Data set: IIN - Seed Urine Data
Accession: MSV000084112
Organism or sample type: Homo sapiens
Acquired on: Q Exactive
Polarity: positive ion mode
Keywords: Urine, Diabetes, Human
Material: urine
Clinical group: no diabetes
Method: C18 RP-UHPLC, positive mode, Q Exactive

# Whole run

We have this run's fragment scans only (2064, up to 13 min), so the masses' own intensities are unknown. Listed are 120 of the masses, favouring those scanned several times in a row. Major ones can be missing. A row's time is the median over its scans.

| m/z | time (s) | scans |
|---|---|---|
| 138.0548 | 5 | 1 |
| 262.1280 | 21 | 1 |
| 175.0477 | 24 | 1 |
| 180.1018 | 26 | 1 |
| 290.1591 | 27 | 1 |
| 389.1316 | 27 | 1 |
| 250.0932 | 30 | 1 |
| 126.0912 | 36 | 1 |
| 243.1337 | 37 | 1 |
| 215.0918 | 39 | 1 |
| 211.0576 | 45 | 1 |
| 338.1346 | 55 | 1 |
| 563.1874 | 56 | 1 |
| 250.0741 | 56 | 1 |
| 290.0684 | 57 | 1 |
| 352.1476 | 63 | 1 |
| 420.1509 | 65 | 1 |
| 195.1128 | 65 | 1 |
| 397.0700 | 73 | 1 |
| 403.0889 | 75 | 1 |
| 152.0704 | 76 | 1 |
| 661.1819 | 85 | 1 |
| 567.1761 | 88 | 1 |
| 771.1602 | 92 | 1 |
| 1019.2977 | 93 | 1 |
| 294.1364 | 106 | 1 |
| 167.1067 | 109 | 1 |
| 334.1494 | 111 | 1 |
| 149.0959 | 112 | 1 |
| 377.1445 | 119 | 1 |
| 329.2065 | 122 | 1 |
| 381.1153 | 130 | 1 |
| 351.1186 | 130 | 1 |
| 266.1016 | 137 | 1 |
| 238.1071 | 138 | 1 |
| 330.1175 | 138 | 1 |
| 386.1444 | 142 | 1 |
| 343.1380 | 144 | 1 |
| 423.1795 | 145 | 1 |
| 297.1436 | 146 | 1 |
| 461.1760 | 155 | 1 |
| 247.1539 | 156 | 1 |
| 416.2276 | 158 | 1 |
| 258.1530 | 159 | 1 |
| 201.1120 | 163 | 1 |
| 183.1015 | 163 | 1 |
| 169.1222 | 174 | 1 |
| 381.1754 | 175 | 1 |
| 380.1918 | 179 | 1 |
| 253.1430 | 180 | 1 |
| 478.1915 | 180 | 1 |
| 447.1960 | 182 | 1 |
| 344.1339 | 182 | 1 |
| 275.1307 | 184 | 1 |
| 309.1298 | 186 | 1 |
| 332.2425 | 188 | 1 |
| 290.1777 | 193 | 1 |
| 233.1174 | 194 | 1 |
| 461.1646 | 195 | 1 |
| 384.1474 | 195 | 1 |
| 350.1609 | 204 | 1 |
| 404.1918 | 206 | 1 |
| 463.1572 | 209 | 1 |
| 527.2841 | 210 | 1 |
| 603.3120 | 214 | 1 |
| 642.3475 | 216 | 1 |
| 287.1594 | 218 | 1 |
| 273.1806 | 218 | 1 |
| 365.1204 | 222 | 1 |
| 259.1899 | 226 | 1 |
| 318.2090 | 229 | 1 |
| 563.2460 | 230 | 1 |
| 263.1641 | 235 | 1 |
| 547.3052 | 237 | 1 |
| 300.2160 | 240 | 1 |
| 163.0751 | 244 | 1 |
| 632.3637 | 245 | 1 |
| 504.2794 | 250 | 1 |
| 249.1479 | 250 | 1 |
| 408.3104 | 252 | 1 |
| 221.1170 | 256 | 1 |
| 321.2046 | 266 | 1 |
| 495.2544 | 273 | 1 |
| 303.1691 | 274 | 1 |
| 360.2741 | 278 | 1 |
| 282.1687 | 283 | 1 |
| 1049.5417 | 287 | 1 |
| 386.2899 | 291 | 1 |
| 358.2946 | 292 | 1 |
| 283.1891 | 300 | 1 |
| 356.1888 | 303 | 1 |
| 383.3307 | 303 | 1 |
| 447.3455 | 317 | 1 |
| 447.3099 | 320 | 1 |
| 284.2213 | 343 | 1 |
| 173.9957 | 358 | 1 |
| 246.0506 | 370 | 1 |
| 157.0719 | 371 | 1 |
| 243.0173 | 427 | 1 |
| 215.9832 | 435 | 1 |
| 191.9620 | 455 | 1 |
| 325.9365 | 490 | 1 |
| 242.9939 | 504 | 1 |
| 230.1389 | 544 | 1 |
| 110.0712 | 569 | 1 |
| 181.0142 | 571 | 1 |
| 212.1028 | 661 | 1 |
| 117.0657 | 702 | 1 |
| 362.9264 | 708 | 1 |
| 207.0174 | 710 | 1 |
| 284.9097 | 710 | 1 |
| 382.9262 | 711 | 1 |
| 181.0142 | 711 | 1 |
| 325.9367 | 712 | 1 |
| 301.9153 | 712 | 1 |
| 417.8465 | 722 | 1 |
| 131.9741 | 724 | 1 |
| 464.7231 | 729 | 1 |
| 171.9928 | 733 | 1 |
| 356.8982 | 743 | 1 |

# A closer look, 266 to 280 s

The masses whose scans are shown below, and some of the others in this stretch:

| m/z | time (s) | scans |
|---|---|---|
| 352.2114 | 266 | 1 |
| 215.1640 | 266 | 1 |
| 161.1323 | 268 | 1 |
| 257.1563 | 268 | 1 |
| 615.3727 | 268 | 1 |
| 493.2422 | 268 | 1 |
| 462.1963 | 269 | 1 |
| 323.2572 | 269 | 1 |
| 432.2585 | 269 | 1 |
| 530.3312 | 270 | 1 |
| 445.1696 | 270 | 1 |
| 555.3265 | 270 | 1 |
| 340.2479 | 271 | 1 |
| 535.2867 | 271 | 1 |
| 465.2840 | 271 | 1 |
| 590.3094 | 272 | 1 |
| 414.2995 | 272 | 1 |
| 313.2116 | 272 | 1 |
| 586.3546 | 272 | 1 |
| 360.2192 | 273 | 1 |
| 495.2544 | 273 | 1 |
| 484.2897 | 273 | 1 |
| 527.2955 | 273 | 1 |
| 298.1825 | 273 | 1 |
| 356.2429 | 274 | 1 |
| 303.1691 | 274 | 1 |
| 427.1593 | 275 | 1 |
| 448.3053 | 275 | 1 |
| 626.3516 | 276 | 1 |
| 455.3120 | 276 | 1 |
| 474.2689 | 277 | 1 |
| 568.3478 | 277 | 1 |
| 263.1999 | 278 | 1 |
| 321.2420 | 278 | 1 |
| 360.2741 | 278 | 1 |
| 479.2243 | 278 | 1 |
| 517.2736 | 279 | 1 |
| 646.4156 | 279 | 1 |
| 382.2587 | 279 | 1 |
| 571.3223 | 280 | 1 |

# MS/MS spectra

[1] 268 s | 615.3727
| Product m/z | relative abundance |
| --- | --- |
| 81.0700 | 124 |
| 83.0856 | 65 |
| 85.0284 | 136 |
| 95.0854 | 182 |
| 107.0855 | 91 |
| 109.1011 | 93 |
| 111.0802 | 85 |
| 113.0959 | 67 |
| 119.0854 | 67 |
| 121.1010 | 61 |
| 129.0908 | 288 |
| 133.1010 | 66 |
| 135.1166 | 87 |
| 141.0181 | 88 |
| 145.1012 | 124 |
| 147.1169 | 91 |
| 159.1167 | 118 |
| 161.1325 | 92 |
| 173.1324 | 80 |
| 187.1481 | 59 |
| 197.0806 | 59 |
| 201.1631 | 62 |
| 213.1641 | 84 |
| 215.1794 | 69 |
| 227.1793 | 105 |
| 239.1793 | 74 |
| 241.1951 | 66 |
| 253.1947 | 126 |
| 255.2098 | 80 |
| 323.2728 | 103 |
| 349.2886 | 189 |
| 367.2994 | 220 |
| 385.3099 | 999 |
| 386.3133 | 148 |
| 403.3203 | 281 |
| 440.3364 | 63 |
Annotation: Ion C32H55O11+, likely [M+H]+ of C32H54O11; structure open. Estimated probability 0.78.
Assigned peaks: 403.3203 C26H43O3+ | 385.3099 C26H41O2+ | 323.2728 C24H35+ | 255.2098 C19H27+ | 253.1947 C19H25+ | 241.1951 C18H25+ | 239.1793 C18H23+ | 227.1793 C17H23+ | 215.1794 C16H23+ | 213.1641 C16H21+ | 201.1631 C15H21+ | 197.0806 C10H13O4+ | 187.1481 C14H19+ | 173.1324 C13H17+ | 161.1325 C12H17+ | 159.1167 C12H15+ | 147.1169 C11H15+ | 145.1012 C11H13+ | 141.0181 C6H5O4+ | 135.1166 C10H15+ | 133.1010 C10H13+ | 129.0908 C7H13O2+ | 121.1010 C9H13+ | 119.0854 C9H11+ | 113.0959 C7H13O+ | 111.0802 C7H11O+ | 109.1011 C8H13+ | 107.0855 C8H11+ | 95.0854 C7H11+ | 85.0284 C4H5O2+ | 83.0856 C6H11+ | 81.0700 C6H9+

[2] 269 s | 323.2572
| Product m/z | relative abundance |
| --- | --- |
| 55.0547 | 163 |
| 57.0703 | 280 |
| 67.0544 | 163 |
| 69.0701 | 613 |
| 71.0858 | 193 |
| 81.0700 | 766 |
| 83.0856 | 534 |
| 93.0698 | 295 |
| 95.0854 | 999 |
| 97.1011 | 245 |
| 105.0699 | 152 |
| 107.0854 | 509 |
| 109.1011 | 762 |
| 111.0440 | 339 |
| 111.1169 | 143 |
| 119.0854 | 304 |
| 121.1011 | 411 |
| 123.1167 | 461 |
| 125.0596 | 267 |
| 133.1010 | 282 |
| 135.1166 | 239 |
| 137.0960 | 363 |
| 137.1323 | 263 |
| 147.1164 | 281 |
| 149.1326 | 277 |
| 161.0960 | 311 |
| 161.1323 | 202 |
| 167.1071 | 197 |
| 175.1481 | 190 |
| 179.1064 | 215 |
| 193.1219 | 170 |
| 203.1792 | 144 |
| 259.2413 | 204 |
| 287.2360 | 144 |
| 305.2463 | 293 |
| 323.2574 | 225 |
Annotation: Level 3: related to FA 20:4, with +H2O (+18.0106 Da). That gives C20H35O3+. Reads as water added: a hydrated form, or a less dehydrated ion of the same compound. The scaffold is a hypothesis.
Assigned peaks: 323.2574 precursor | 305.2463 C20H33O2+ (loss of H2O) | 287.2360 C20H31O+ (loss of 2 H2O) | 193.1219 C12H17O2+ | 179.1064 C11H15O2+ | 175.1481 C13H19+ | 167.1071 C10H15O2+ | 161.1323 C12H17+ | 161.0960 C11H13O+ | 149.1326 C11H17+ | 147.1164 C11H15+ | 137.0960 C9H13O+ | 135.1166 C10H15+ | 133.1010 C10H13+ | 123.1167 C9H15+ | 121.1011 C9H13+ | 119.0854 C9H11+ | 109.1011 C8H13+ | 107.0854 C8H11+ | 105.0699 C8H9+ | 97.1011 C7H13+ | 95.0854 C7H11+ | 93.0698 C7H9+ | 83.0856 C6H11+ | 81.0700 C6H9+ | 71.0858 C5H11+ | 69.0701 C5H9+ | 67.0544 C5H7+ | 57.0703 C4H9+ | 55.0547 C4H7+

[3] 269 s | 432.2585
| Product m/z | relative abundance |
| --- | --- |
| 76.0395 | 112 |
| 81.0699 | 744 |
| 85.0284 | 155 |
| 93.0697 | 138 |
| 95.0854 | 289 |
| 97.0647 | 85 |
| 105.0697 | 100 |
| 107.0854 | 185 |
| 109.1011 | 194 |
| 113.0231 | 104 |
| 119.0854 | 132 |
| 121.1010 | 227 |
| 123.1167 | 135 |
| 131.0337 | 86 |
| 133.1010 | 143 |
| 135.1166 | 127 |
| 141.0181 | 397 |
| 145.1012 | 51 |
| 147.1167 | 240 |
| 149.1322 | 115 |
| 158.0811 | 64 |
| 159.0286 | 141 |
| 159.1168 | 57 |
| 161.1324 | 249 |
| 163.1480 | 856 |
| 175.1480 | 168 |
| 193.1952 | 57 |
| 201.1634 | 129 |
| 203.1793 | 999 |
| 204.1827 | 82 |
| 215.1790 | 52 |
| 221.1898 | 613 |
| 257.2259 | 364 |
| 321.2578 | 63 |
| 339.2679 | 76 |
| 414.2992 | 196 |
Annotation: Ion C21H38NO8+, likely [M+NH4]+ of C21H34O8; structure open. Estimated probability 0.92.
Assigned peaks: 257.2259 C19H29+ | 221.1898 C15H25O+ | 215.1790 C16H23+ | 203.1793 C15H23+ | 201.1634 C15H21+ | 193.1952 C14H25+ | 175.1480 C13H19+ | 163.1480 C12H19+ | 161.1324 C12H17+ | 159.1168 C12H15+ | 159.0286 C6H7O5+ | 158.0811 C7H12NO3+ | 149.1322 C11H17+ | 147.1167 C11H15+ | 145.1012 C11H13+ | 141.0181 C6H5O4+ | 135.1166 C10H15+ | 133.1010 C10H13+ | 131.0337 C5H7O4+ | 123.1167 C9H15+ | 121.1010 C9H13+ | 119.0854 C9H11+ | 113.0231 C5H5O3+ | 109.1011 C8H13+ | 107.0854 C8H11+ | 105.0697 C8H9+ | 97.0647 C6H9O+ | 95.0854 C7H11+ | 93.0697 C7H9+ | 85.0284 C4H5O2+ | 81.0699 C6H9+

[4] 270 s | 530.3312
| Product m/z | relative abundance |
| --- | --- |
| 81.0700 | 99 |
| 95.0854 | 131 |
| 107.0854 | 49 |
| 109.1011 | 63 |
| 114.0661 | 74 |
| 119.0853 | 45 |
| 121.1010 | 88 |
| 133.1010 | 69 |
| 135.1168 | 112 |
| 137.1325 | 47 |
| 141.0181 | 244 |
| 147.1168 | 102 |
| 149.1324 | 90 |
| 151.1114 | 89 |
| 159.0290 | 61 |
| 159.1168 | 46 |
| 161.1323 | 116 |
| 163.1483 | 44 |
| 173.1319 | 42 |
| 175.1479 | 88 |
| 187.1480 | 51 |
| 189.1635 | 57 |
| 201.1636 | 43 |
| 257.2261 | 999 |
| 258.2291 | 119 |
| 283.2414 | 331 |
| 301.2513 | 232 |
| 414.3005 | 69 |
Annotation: Ion C27H48NO9+, likely [M+NH4]+ of C27H44O9; structure open. Estimated probability 0.92. Likely class: Steroids and steroid derivatives.
Assigned peaks: 414.3005 C26H40NO3+ | 301.2513 C21H33O+ | 283.2414 C21H31+ | 257.2261 C19H29+ | 201.1636 C15H21+ | 189.1635 C14H21+ | 187.1480 C14H19+ | 175.1479 C13H19+ | 173.1319 C13H17+ | 163.1483 C12H19+ | 161.1323 C12H17+ | 159.1168 C12H15+ | 159.0290 C6H7O5+ | 151.1114 C10H15O+ | 149.1324 C11H17+ | 147.1168 C11H15+ | 141.0181 C6H5O4+ | 137.1325 C10H17+ | 135.1168 C10H15+ | 133.1010 C10H13+ | 121.1010 C9H13+ | 119.0853 C9H11+ | 109.1011 C8H13+ | 107.0854 C8H11+ | 95.0854 C7H11+ | 81.0700 C6H9+
Candidates for C27H44O9 [M+NH4]+, with the chance of each: Pregnanetriol 3a-O-b-glucuronide, CC(O)C1(O)CCC2C3CCC4CC(OC5OC(C(=O)O)C(O)C(O)C5O)CCC4(C)C3CCC21C 0.36 | CC(O)C1CCC2C3CC(OC4OC(C(=O)O)C(O)C(O)C4O)C4CC(O)CCC4(C)C3CCC12C 0.07 | CC(O)C1CCC2C3CC(O)C4CC(OC5OC(C(=O)O)C(O)C(O)C5O)CCC4(C)C3CCC12C 0.06 | CC12CCC(O)CC1CCC1C2CCC2(C)C(C(CO)OC3OC(C(=O)O)C(O)C(O)C3O)CCC12 0.04 | something else 0.47

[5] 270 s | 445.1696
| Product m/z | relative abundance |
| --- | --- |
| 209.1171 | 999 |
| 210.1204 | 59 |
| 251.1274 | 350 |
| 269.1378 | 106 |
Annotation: Ion C20H29O11+, likely [M+H]+ of C20H28O11; structure open. Estimated probability 0.90.
Assigned peaks: 269.1378 C14H21O5+ | 251.1274 C14H19O4+ | 209.1171 C12H17O3+
Candidates for C20H28O11 [M+H]+, with the chance of each: CCCCCc1oc(CCC(=O)OC2OC(C(=O)O)C(O)C(O)C2O)c(C(=O)O)c1C (in silico) 0.11 | something else 0.89

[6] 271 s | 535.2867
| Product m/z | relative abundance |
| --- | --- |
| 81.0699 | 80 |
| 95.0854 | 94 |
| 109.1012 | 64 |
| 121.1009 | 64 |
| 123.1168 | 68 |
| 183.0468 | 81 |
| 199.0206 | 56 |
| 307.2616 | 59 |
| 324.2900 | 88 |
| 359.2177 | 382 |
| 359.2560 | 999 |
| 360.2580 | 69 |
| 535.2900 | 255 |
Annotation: Comes out with scan 4, and together they fit one molecule, C27H44O9, as [M+NH4]+ there and [M+Na]+ here. The ion is then C27H44NaO9+.
Assigned peaks: 535.2900 precursor | 359.2560 C21H36NaO3+ | 359.2177 C20H32NaO4+ | 199.0206 C6H8NaO6+ | 123.1168 C9H15+ | 121.1009 C9H13+ | 109.1012 C8H13+ | 95.0854 C7H11+ | 81.0699 C6H9+

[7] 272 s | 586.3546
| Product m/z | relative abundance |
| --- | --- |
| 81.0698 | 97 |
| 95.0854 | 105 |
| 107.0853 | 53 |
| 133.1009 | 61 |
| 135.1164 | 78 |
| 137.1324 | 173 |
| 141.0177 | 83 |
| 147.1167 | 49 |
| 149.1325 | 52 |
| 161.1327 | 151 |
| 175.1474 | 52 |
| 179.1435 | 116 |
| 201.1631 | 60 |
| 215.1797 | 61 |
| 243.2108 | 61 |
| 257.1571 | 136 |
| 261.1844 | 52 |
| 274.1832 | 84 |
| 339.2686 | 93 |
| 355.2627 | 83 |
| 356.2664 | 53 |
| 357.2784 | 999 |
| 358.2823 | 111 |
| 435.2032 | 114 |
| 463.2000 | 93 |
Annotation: Ion C30H52NO10+, likely [M+NH4]+ of C30H48O10; structure open. Estimated probability 0.93.
Assigned peaks: 357.2784 C24H37O2+ | 261.1844 C17H25O2+ | 243.2108 C18H27+ | 215.1797 C16H23+ | 201.1631 C15H21+ | 179.1435 C12H19O+ | 175.1474 C13H19+ | 161.1327 C12H17+ | 149.1325 C11H17+ | 147.1167 C11H15+ | 141.0177 C6H5O4+ | 137.1324 C10H17+ | 135.1164 C10H15+ | 133.1009 C10H13+ | 107.0853 C8H11+ | 95.0854 C7H11+ | 81.0698 C6H9+
Candidates for C30H48O10 [M+NH4]+, with the chance of each: CC(CCC(=O)O)C1CCC2C3C(O)CC4CC(OC5OC(C(=O)O)C(O)C(O)C5O)CCC4(C)C3CCC12C 0.14 | chenodeoxycholoyl-24-O-(beta-glucuronate), CC(CCC(=O)OC1OC(C(=O)O)C(O)C(O)C1O)C1CCC2C3C(O)CC4CC(O)CCC4(C)C3CCC12C 0.11 | hyodeoxycholate 6-O-(beta-glucuronate), CC(CCC(=O)O)C1CCC2C3CC(OC4OC(C(=O)O)C(O)C(O)C4O)C4CC(O)CCC4(C)C3CCC12C 0.06 | deoxycholic acid 3-glucuronide, CC(CCC(=O)O)C1CCC2C3CCC4CC(OC5OC(C(=O)O)C(O)C(O)C5O)CCC4(C)C3CC(O)C12C 0.05 | something else 0.64

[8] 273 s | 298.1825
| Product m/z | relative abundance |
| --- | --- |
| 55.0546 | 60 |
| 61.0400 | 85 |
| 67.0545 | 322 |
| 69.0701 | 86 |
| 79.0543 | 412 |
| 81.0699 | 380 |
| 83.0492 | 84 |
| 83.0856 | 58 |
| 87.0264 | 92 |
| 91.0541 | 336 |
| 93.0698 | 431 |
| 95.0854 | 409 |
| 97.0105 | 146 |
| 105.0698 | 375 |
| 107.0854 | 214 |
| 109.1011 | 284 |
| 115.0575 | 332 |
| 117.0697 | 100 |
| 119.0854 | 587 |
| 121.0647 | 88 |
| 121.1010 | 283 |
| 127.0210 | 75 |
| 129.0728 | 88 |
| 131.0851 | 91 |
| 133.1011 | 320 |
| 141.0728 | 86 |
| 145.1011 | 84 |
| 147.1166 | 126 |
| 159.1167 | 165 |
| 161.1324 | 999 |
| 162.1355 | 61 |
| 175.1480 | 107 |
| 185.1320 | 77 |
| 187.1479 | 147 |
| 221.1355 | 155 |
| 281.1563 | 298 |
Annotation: Level 4: C16H28NO2S+.
Assigned peaks: 281.1563 C16H25O2S+ (loss of NH3) | 187.1479 C14H19+ | 185.1320 C14H17+ | 175.1480 C13H19+ | 161.1324 C12H17+ | 159.1167 C12H15+ | 147.1166 C11H15+ | 145.1011 C11H13+ | 141.0728 C8H13S+ | 133.1011 C10H13+ | 131.0851 C10H11+ | 129.0728 C7H13S+ | 127.0210 C6H7OS+ | 121.1010 C9H13+ | 121.0647 C8H9O+ | 119.0854 C9H11+ | 117.0697 C9H9+ | 115.0575 C6H11S+ | 109.1011 C8H13+ | 107.0854 C8H11+ | 105.0698 C8H9+ | 97.0105 C5H5S+ | 95.0854 C7H11+ | 93.0698 C7H9+ | 91.0541 C7H7+ | 87.0264 C4H7S+ | 83.0856 C6H11+ | 83.0492 C5H7O+ | 81.0699 C6H9+ | 79.0543 C6H7+ | 69.0701 C5H9+ | 67.0545 C5H7+ | 55.0546 C4H7+

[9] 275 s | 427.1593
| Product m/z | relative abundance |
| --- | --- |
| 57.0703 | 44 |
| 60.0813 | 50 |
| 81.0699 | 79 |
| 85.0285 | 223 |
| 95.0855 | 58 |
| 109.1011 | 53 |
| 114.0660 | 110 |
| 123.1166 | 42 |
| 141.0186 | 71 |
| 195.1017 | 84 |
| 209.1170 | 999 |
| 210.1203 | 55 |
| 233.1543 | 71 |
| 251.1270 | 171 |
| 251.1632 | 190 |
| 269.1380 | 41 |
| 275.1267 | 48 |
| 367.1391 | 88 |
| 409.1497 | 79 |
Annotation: The ion is C20H27O10+. Estimated probability 0.98.
Assigned peaks: 409.1497 C20H25O9+ (loss of H2O) | 367.1391 C18H23O8+ (loss of C2H4O2) | 275.1267 C16H19O4+ | 269.1380 C14H21O5+ | 251.1632 C15H23O3+ | 251.1270 C14H19O4+ | 233.1543 C15H21O2+ | 209.1170 C12H17O3+ | 195.1017 C11H15O3+ | 141.0186 C6H5O4+ | 123.1166 C9H15+ | 109.1011 C8H13+ | 95.0855 C7H11+ | 85.0285 C4H5O2+ | 81.0699 C6H9+ | 57.0703 C4H9+

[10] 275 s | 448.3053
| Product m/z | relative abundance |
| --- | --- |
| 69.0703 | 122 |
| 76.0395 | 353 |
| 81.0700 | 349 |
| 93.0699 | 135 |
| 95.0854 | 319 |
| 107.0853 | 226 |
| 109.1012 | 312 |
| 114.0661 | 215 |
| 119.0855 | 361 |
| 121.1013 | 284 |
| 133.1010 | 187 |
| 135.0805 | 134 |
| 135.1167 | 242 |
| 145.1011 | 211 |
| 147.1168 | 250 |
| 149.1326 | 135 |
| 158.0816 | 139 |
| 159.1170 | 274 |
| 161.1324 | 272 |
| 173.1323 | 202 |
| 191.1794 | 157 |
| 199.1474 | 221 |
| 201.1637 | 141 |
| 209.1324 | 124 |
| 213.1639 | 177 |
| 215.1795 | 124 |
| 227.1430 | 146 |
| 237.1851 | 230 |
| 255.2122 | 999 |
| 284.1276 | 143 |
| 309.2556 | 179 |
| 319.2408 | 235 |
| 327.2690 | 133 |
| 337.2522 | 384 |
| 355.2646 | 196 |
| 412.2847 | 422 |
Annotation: The ion is C26H42NO5+. Estimated probability 0.91. Likely class: Steroids and steroid derivatives.
Assigned peaks: 412.2847 C26H38NO3+ (loss of 2 H2O) | 355.2646 C24H35O2+ (loss of C2H7NO3) | 337.2522 C24H33O+ | 327.2690 C23H35O+ | 319.2408 C24H31+ | 237.1851 C15H25O2+ | 227.1430 C16H19O+ | 215.1795 C16H23+ | 213.1639 C16H21+ | 209.1324 C16H17+ | 201.1637 C15H21+ | 199.1474 C15H19+ | 191.1794 C14H23+ | 173.1323 C13H17+ | 161.1324 C12H17+ | 159.1170 C12H15+ | 158.0816 C7H12NO3+ | 149.1326 C11H17+ | 147.1168 C11H15+ | 145.1011 C11H13+ | 135.1167 C10H15+ | 135.0805 C9H11O+ | 133.1010 C10H13+ | 121.1013 C9H13+ | 119.0855 C9H11+ | 109.1012 C8H13+ | 107.0853 C8H11+ | 95.0854 C7H11+ | 93.0699 C7H9+ | 81.0700 C6H9+ | 76.0395 C2H6NO2+ | 69.0703 C5H9+
Candidates for C26H41NO5 [M+H]+, with the chance of each: CC(=CCC(=O)NCC(=O)O)C1CCC2C3C(O)CC4CC(O)CCC4(C)C3CCC12C (in silico) 0.19 | something else 0.81

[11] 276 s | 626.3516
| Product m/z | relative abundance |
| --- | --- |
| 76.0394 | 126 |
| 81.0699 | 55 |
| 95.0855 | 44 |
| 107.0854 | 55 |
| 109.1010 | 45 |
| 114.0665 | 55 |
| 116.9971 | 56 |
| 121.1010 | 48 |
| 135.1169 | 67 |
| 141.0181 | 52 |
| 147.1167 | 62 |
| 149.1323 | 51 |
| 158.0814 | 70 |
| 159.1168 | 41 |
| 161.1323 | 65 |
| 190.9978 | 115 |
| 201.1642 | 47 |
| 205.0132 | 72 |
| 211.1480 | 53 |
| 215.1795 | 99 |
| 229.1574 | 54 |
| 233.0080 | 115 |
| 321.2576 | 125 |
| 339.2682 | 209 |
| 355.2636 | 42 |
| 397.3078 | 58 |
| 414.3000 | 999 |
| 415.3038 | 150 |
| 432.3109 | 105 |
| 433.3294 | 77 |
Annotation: Ion C32H52NO11+, likely [M+H]+ of C32H51NO11; structure open. Estimated probability 0.95.
Assigned peaks: 433.3294 C27H45O4+ | 432.3109 C26H42NO4+ | 414.3000 C26H40NO3+ | 397.3078 C27H41O2+ | 355.2636 C24H35O2+ | 339.2682 C24H35O+ | 321.2576 C24H33+ | 229.1574 C16H21O+ | 215.1795 C16H23+ | 211.1480 C16H19+ | 201.1642 C15H21+ | 161.1323 C12H17+ | 159.1168 C12H15+ | 158.0814 C7H12NO3+ | 149.1323 C11H17+ | 147.1167 C11H15+ | 141.0181 C6H5O4+ | 135.1169 C10H15+ | 121.1010 C9H13+ | 109.1010 C8H13+ | 107.0854 C8H11+ | 95.0855 C7H11+ | 81.0699 C6H9+ | 76.0394 C2H6NO2+
Candidates for C32H51NO11 [M+H]+, with the chance of each: Glycochenodeoxycholic acid 3-glucuronide, CC(CCC(=O)NCC(=O)O)C1CCC2C3C(O)CC4CC(OC5OC(C(=O)O)C(O)C(O)C5O)CCC4(C)C3CCC12C 0.17 | CC(CCC(=O)NCC(=O)O)C1CCC2C3CCC4CC(OC5OC(C(=O)O)C(O)C(O)C5O)CCC4(C)C3CC(O)C12C (in silico) 0.12 | something else 0.71

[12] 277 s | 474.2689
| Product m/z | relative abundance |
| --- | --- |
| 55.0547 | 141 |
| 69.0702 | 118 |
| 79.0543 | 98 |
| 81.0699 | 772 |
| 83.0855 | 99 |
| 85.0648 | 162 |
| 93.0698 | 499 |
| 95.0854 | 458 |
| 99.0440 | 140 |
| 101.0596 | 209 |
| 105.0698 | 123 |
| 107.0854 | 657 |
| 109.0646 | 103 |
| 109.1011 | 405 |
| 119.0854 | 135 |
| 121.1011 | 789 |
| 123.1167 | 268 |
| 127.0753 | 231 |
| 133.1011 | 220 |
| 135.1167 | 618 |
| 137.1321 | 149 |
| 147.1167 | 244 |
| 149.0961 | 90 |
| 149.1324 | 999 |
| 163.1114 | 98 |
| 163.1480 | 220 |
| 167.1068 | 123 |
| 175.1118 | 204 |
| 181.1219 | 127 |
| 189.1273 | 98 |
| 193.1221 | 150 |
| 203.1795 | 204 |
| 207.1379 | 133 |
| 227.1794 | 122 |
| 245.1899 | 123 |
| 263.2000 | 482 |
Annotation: Ion C23H40NO9+, likely [M+NH4]+ of C23H36O9; structure open. Estimated probability 0.95.
Assigned peaks: 263.2000 C17H27O2+ | 245.1899 C17H25O+ | 227.1794 C17H23+ | 207.1379 C13H19O2+ | 203.1795 C15H23+ | 193.1221 C12H17O2+ | 189.1273 C13H17O+ | 181.1219 C11H17O2+ | 175.1118 C12H15O+ | 167.1068 C10H15O2+ | 163.1480 C12H19+ | 163.1114 C11H15O+ | 149.1324 C11H17+ | 149.0961 C10H13O+ | 147.1167 C11H15+ | 137.1321 C10H17+ | 135.1167 C10H15+ | 133.1011 C10H13+ | 127.0753 C7H11O2+ | 123.1167 C9H15+ | 121.1011 C9H13+ | 119.0854 C9H11+ | 109.1011 C8H13+ | 109.0646 C7H9O+ | 107.0854 C8H11+ | 105.0698 C8H9+ | 101.0596 C5H9O2+ | 99.0440 C5H7O2+ | 95.0854 C7H11+ | 93.0698 C7H9+ | 85.0648 C5H9O+ | 83.0855 C6H11+ | 81.0699 C6H9+ | 79.0543 C6H7+ | 69.0702 C5H9+ | 55.0547 C4H7+

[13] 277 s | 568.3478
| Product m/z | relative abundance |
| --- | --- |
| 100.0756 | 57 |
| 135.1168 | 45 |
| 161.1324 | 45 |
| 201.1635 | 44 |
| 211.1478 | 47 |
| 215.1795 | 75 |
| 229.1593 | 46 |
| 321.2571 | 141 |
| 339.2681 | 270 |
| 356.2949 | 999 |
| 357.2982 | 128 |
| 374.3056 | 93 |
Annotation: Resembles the [M+H]+ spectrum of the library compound (CC(CCC(=O)O)C1CCC2C3CCC4CC(OC5OC(C(=O)O)C(O)C(O)C5O)CCC4(C)C3CC(O)C12C, m/z 569.3320); the precursor differs by +HN -O. Formula C30H49NO9, [M+H]+. Treat the relationship as a lead only.
Assigned peaks: 356.2949 C24H38NO+ | 339.2681 C24H35O+ | 229.1593 C16H21O+ | 215.1795 C16H23+ | 211.1478 C16H19+ | 201.1635 C15H21+ | 161.1324 C12H17+ | 135.1168 C10H15+

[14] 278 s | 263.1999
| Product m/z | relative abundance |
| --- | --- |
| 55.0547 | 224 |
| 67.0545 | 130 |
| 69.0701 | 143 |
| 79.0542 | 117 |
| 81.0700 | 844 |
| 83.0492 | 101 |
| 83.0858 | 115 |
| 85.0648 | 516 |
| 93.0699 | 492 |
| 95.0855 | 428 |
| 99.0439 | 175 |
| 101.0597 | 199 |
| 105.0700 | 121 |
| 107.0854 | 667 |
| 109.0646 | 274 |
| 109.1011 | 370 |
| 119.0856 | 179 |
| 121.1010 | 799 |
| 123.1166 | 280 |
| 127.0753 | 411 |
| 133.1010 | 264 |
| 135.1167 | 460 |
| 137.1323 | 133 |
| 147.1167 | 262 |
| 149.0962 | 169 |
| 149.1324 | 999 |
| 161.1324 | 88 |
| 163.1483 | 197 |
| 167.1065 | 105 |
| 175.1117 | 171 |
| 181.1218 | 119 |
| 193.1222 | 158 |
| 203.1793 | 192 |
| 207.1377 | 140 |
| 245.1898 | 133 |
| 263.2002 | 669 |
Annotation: The ion is C17H27O2+. Estimated probability 1.00.
Assigned peaks: 263.2002 precursor | 245.1898 C17H25O+ (loss of H2O) | 207.1377 C13H19O2+ (loss of C4H8) | 203.1793 C15H23+ (loss of C2H4O2) | 193.1222 C12H17O2+ (loss of C5H10) | 181.1218 C11H17O2+ (loss of C6H10) | 175.1117 C12H15O+ (loss of C5H12O) | 167.1065 C10H15O2+ (loss of C7H12) | 163.1483 C12H19+ | 161.1324 C12H17+ | 149.1324 C11H17+ | 149.0962 C10H13O+ | 147.1167 C11H15+ | 137.1323 C10H17+ | 135.1167 C10H15+ | 133.1010 C10H13+ | 127.0753 C7H11O2+ | 123.1166 C9H15+ | 121.1010 C9H13+ | 119.0856 C9H11+ | 109.1011 C8H13+ | 109.0646 C7H9O+ | 107.0854 C8H11+ | 105.0700 C8H9+ | 101.0597 C5H9O2+ | 99.0439 C5H7O2+ | 95.0855 C7H11+ | 93.0699 C7H9+ | 85.0648 C5H9O+ | 83.0858 C6H11+ | 83.0492 C5H7O+ | 81.0700 C6H9+ | 79.0542 C6H7+ | 69.0701 C5H9+ | 67.0545 C5H7+ | 55.0547 C4H7+

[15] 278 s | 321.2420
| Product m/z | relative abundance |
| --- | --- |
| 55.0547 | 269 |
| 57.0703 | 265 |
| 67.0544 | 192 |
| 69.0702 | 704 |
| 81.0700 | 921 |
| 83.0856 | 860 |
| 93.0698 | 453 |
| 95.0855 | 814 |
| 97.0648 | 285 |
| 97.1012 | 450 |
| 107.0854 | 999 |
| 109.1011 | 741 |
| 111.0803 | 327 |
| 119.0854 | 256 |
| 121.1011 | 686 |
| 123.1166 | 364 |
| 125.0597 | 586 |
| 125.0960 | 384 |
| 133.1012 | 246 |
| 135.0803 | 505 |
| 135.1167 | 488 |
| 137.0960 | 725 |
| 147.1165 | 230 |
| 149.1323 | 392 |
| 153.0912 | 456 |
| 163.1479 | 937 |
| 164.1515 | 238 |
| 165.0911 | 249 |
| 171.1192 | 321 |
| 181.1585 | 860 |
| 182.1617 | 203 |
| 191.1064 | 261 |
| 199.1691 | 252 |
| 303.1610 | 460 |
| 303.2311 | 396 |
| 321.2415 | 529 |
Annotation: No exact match. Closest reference: FA 18:4 ([M+H]+ 277.2162), shifted by +44.0262 (+C2H4O). Likely C20H32O3, observed as [M+H]+. The formula is firmer than the structure.
Assigned peaks: 321.2415 precursor | 303.2311 C20H31O2+ (loss of H2O) | 163.1479 C12H19+ | 153.0912 C9H13O2+ | 149.1323 C11H17+ | 147.1165 C11H15+ | 137.0960 C9H13O+ | 135.1167 C10H15+ | 135.0803 C9H11O+ | 133.1012 C10H13+ | 125.0960 C8H13O+ | 125.0597 C7H9O2+ | 123.1166 C9H15+ | 121.1011 C9H13+ | 119.0854 C9H11+ | 111.0803 C7H11O+ | 109.1011 C8H13+ | 107.0854 C8H11+ | 97.1012 C7H13+ | 95.0855 C7H11+ | 93.0698 C7H9+ | 83.0856 C6H11+ | 81.0700 C6H9+ | 69.0702 C5H9+ | 67.0544 C5H7+ | 57.0703 C4H9+ | 55.0547 C4H7+

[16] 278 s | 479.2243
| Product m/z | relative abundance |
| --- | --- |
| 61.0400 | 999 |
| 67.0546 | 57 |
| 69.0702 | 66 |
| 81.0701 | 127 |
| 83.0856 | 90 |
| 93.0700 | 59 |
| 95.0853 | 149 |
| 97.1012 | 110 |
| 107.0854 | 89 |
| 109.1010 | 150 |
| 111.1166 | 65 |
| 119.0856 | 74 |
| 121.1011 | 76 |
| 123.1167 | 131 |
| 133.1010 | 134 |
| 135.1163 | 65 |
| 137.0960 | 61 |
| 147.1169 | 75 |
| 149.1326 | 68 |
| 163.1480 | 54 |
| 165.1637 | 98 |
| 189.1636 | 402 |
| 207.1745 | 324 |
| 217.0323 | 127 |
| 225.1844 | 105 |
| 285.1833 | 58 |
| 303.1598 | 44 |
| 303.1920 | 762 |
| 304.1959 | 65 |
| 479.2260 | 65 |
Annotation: Comes out with scan 12, and together they fit one molecule, C23H36O9, as [M+NH4]+ there and [M+Na]+ here. The ion is then C23H36NaO9+.
Assigned peaks: 479.2260 precursor | 303.1920 C17H28NaO3+ | 303.1598 C18H23O4+ | 225.1844 C14H25O2+ | 217.0323 C6H10NaO7+ | 207.1745 C14H23O+ | 189.1636 C14H21+ | 165.1637 C12H21+ | 163.1480 C12H19+ | 149.1326 C11H17+ | 147.1169 C11H15+ | 137.0960 C9H13O+ | 135.1163 C10H15+ | 133.1010 C10H13+ | 123.1167 C9H15+ | 121.1011 C9H13+ | 119.0856 C9H11+ | 111.1166 C8H15+ | 109.1010 C8H13+ | 107.0854 C8H11+ | 97.1012 C7H13+ | 95.0853 C7H11+ | 93.0700 C7H9+ | 83.0856 C6H11+ | 81.0701 C6H9+ | 69.0702 C5H9+ | 67.0546 C5H7+

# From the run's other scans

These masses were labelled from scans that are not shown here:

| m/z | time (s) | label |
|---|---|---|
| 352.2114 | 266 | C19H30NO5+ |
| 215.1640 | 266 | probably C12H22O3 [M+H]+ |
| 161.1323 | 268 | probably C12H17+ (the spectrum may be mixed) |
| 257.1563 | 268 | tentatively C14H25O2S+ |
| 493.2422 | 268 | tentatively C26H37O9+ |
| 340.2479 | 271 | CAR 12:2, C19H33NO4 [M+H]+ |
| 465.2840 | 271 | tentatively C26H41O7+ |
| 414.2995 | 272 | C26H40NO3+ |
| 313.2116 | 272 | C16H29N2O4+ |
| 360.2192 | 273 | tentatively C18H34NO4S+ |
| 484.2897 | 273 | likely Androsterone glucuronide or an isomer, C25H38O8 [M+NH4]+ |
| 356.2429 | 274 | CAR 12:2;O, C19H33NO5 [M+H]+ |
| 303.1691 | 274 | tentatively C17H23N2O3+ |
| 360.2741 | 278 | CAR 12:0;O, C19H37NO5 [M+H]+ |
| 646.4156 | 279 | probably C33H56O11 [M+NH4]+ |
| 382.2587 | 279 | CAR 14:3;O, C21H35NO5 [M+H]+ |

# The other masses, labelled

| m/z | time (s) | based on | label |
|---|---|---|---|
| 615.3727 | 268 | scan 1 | probably C32H54O11 [M+H]+ |
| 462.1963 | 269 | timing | probably [M+NH4]+ of the molecule that gives 445.1696 (C20H28O11) |
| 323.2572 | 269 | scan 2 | C20H35O3+ |
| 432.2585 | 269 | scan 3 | probably C21H34O8 [M+NH4]+ |
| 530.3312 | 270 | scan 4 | probably C27H44O9 [M+NH4]+ |
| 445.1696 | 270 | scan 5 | probably C20H28O11 [M+H]+ |
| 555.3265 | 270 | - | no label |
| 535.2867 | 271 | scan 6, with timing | probably [M+Na]+ of the molecule that gives 530.3312 (C27H44O9) |
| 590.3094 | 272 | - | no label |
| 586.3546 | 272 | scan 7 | probably C30H48O10 [M+NH4]+ |
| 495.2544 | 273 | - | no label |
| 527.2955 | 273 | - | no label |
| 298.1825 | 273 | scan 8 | C16H28NO2S+ |
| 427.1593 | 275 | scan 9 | C20H27O10+ |
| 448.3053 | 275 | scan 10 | C26H42NO5+ |
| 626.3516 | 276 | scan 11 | probably C32H51NO11 [M+H]+ |
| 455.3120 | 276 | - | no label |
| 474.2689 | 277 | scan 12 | probably C23H36O9 [M+NH4]+ |
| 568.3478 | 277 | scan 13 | probably C30H49NO9 [M+H]+ |
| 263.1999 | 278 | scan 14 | C17H27O2+ |
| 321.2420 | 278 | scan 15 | probably C20H32O3 [M+H]+ |
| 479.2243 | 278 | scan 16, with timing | probably [M+Na]+ of the molecule that gives 474.2689 (C23H36O9) |
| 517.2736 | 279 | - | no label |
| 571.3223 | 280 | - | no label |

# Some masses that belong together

- At 270 s, 2 masses probably come from one molecule, C27H44O9: 530.3312 [M+NH4]+ and 535.2867 [M+Na]+.
- At 270 s, 2 masses probably come from one molecule, C20H28O11: 445.1696 [M+H]+ and 462.1963 [M+NH4]+.
- At 277 s, 2 masses probably come from one molecule, C23H36O9: 474.2689 [M+NH4]+ and 479.2243 [M+Na]+.